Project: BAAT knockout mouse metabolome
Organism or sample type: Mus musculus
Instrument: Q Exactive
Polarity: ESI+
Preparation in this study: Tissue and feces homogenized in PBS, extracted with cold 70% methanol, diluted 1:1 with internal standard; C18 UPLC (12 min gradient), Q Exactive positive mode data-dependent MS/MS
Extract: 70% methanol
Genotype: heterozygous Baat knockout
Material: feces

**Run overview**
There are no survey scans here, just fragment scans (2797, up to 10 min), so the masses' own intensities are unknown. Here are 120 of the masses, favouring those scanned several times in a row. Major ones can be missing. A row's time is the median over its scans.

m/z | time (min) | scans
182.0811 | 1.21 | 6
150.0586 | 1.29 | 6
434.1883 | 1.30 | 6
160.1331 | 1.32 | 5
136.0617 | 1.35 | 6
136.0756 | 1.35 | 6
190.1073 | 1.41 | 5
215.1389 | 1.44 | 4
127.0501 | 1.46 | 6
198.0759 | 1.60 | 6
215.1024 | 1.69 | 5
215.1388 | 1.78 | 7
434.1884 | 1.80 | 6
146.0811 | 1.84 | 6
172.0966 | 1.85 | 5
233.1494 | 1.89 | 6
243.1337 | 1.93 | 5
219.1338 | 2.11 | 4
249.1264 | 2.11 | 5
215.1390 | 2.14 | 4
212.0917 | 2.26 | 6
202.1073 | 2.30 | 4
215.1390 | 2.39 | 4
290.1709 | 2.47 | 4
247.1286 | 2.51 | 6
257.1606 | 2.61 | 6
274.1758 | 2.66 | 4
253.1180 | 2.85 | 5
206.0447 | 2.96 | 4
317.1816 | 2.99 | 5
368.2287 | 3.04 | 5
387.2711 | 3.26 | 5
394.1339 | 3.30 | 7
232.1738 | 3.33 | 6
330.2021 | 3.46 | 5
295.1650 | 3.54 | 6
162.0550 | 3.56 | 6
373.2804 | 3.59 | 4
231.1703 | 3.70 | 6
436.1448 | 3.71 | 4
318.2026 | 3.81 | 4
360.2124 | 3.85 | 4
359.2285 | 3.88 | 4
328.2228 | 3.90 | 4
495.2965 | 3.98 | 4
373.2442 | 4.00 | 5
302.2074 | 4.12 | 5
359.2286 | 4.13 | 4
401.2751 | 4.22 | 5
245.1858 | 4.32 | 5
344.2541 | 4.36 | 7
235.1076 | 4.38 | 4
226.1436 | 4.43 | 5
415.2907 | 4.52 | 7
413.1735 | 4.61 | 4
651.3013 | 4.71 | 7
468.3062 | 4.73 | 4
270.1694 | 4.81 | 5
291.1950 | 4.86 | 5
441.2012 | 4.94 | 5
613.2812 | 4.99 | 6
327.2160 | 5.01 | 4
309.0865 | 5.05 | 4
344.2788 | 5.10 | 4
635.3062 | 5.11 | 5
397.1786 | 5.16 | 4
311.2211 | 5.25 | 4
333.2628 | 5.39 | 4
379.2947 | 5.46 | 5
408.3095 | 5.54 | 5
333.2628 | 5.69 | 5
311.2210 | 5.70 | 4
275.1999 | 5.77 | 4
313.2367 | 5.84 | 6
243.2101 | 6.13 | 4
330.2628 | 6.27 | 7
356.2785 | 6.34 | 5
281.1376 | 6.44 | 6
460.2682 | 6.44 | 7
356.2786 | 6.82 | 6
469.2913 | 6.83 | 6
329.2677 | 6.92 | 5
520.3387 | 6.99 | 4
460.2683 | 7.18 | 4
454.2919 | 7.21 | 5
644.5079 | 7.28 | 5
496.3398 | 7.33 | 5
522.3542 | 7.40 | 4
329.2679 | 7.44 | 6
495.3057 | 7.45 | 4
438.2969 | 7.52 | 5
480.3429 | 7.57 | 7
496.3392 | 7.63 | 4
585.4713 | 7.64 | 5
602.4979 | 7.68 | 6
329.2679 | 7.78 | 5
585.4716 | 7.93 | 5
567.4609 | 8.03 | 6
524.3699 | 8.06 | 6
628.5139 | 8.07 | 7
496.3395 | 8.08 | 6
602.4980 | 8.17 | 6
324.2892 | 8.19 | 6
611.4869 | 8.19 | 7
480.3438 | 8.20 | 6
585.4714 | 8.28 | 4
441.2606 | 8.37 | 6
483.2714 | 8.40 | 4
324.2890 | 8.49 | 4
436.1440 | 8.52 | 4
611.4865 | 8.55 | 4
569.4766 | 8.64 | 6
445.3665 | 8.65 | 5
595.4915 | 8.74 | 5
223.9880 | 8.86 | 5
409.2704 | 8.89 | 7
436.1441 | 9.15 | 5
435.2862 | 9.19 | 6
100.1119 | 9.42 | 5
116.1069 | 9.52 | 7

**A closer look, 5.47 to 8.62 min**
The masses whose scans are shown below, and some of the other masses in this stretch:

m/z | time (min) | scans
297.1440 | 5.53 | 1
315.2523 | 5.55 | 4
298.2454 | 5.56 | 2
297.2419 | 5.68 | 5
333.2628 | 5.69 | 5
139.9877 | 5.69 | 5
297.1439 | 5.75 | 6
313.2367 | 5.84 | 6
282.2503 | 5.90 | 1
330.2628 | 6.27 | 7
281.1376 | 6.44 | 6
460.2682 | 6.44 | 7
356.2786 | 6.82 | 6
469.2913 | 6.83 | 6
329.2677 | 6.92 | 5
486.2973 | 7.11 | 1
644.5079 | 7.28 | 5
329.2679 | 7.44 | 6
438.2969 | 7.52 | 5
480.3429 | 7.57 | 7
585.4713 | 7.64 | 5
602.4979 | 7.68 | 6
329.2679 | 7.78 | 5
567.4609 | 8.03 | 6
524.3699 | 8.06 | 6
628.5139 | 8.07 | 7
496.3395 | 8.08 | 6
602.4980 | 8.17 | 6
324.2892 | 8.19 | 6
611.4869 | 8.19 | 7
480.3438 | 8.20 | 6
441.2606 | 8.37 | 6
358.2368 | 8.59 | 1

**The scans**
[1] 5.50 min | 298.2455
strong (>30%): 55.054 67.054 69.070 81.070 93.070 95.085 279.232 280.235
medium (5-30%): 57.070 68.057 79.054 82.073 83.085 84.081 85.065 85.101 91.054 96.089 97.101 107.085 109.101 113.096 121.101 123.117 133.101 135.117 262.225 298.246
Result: Losses from the precursor: H2O to 280.235, 2 H2O to 262.225. Fragments with one fitting formula: 95.085 C7H11+, 93.070 C7H9+, 81.070 C6H9+, 69.070 C5H9+, 67.054 C5H7+.

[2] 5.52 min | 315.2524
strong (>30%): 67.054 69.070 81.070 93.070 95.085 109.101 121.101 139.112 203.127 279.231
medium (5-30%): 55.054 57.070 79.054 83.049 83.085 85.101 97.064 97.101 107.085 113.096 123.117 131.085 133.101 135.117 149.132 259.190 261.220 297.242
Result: Losses from the precursor: H2O to 297.242, 2 H2O to 279.231, 3 H2O to 261.220, C4H8 to 259.190. Fragment formulas: 279.231 C18H31O2+, 95.085 C7H11+, 81.070 C6H9+. A weak lead: FA 18:1;O2, C18H34O4, [M+H]+.

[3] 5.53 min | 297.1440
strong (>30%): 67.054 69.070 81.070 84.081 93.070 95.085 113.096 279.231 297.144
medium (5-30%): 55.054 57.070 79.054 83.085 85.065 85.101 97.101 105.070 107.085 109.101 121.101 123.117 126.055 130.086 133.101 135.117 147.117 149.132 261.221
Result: Ion C14H21N2O5+, likely [M+H]+ of C14H20N2O5; structure open. Class: Carboxylic acids and derivatives. A better scan would help confirm this.
Candidates for C14H20N2O5 [M+H]+, with the chance of each:
CC(=O)NC(CCCCn1cc(O)c(=O)cc1C)C(=O)O (in silico): 0.09
CC(=O)NC(CCCCn1ccc(=O)c(O)c1C)C(=O)O (in silico): 0.06
other: 0.85

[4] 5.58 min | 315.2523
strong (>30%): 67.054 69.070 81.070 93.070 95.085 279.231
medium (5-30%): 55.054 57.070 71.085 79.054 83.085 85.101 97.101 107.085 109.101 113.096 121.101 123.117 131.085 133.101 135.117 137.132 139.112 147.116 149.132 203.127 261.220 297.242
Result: Losses from the precursor: H2O to 297.242, 2 H2O to 279.231, 3 H2O to 261.220. Fragments: 279.231 C18H31O2+, 95.085 C7H11+, 93.070 C7H9+, 81.070 C6H9+, 69.070 C5H9+, 67.054 C5H7+. A weak lead: FA 18:1;O2, C18H34O4, [M+H]+.

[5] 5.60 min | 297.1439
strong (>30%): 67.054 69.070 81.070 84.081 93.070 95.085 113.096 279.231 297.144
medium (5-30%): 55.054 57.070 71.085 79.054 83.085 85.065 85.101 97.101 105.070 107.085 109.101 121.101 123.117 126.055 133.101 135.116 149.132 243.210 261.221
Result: Ion C14H21N2O5+, likely [M+H]+ of C14H20N2O5; structure open. Class: Carboxylic acids and derivatives. A better scan would help confirm this.
Candidates for C14H20N2O5 [M+H]+, with the chance of each:
CC(=O)NC(CCCCn1cc(O)c(=O)cc1C)C(=O)O (in silico): 0.09
CC(=O)NC(CCCCn1ccc(=O)c(O)c1C)C(=O)O (in silico): 0.06
other: 0.85

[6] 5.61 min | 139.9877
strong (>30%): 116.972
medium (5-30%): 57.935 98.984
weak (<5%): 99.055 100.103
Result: Reads as inorganic or metal-containing ion.

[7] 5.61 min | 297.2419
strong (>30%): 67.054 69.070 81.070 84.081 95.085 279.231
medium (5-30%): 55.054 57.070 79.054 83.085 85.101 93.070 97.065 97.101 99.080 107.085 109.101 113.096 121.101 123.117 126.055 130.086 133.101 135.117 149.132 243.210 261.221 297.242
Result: Losses from the precursor: H2O to 279.231, 2 H2O to 261.221, 3 H2O to 243.210. Fragments with one fitting formula: 95.085 C7H11+, 84.081 C5H10N+, 81.070 C6H9+, 69.070 C5H9+, 67.054 C5H7+. Commonly read as 84.081 (lysine or pipecolate immonium), though other structures fit.

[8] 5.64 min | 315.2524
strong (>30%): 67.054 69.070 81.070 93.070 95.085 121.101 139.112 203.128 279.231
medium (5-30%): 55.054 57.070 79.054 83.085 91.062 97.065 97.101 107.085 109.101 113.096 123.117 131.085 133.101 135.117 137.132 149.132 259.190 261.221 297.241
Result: Losses from the precursor: H2O to 297.241, 2 H2O to 279.231, 3 H2O to 261.221, C4H8 to 259.190. Peaks explained: 279.231 C18H31O2+, 81.070 C6H9+. A weak lead: FA 18:1;O2, C18H34O4, [M+H]+.

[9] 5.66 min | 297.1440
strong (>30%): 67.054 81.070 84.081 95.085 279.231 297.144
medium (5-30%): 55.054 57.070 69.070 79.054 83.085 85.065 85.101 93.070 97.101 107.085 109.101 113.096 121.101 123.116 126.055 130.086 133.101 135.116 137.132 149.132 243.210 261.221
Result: Assigned ions: 84.081 C5H10N+, 81.070 C6H9+, 67.054 C5H7+. Tentative composition C14H21N2O5+.
Candidates for C14H20N2O5 [M+H]+, with the chance of each:
CC(=O)NC(CCCCn1ccc(=O)c(O)c1C)C(=O)O (in silico): 0.09
CC(=O)NC(CCCCn1cc(O)c(=O)cc1C)C(=O)O (in silico): 0.04
other: 0.87

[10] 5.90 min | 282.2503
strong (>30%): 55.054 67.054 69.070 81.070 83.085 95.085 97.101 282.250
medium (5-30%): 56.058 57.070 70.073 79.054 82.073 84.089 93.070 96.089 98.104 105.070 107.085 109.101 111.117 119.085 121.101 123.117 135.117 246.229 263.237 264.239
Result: Losses from the precursor: H2O to 264.239, 2 H2O to 246.229. Ion formula C18H33O2+; adduct and structure open. The selected precursor is its M+1 isotope peak.

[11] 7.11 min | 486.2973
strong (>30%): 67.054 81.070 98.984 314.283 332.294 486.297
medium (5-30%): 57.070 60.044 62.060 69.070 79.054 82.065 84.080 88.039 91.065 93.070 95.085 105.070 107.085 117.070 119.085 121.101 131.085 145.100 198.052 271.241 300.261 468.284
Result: Fragments: 332.294 C22H38NO+, 314.283 C22H36N+. A weak lead: LPE O-20:5, C25H44NO6P, [M+H]+.

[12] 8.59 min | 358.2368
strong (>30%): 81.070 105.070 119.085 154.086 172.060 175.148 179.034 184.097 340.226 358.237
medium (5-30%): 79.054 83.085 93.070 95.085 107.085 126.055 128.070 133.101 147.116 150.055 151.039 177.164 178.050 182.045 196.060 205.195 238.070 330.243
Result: Losses from the precursor: H2O to 340.226, CO to 330.243. Peaks explained: 340.226 C22H30NO2+, 184.097 C9H14NO3+, 175.148 C13H19+, 154.086 C8H12NO2+, 119.085 C9H11+, 81.070 C6H9+. Ion C22H32NO3+, likely [M+H]+ of C22H31NO3; structure open.

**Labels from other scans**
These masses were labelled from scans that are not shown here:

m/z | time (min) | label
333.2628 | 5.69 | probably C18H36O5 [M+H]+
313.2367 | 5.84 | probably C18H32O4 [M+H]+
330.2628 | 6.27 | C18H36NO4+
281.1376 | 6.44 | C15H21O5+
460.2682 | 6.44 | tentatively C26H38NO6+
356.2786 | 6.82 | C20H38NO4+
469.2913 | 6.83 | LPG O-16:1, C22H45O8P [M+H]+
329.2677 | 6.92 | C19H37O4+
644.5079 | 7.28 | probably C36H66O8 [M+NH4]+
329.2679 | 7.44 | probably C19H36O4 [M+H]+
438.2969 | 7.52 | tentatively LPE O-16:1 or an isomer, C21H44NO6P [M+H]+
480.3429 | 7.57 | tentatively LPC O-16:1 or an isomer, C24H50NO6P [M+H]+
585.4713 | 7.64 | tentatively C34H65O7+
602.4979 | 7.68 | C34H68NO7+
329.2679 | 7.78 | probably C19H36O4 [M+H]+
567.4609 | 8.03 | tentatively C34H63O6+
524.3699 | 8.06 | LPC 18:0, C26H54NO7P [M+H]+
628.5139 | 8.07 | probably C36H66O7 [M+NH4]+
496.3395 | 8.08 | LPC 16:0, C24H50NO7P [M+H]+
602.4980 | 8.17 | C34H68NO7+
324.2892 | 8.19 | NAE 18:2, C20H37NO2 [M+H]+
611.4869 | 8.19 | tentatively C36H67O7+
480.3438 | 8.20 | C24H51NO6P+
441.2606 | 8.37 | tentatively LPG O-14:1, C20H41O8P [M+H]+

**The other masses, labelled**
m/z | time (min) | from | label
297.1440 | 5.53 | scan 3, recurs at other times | probably C14H20N2O5 [M+H]+ (perhaps background, or a peak's tail)
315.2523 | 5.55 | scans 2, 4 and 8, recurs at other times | tentatively FA 18:1;O2, C18H34O4 [M+H]+ (perhaps background, or a peak's tail)
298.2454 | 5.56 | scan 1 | no label
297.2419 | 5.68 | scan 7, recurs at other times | no label (perhaps background, or a peak's tail)
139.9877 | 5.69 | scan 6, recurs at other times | probably an inorganic or metal-containing ion (perhaps background, or a peak's tail)
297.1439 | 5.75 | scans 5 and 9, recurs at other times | probably C14H20N2O5 [M+H]+ (perhaps background, or a peak's tail)
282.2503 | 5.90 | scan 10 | perhaps an isotope peak of C18H33O2+
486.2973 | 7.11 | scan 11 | tentatively LPE O-20:5, C25H44NO6P [M+H]+
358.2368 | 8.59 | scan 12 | probably C22H31NO3 [M+H]+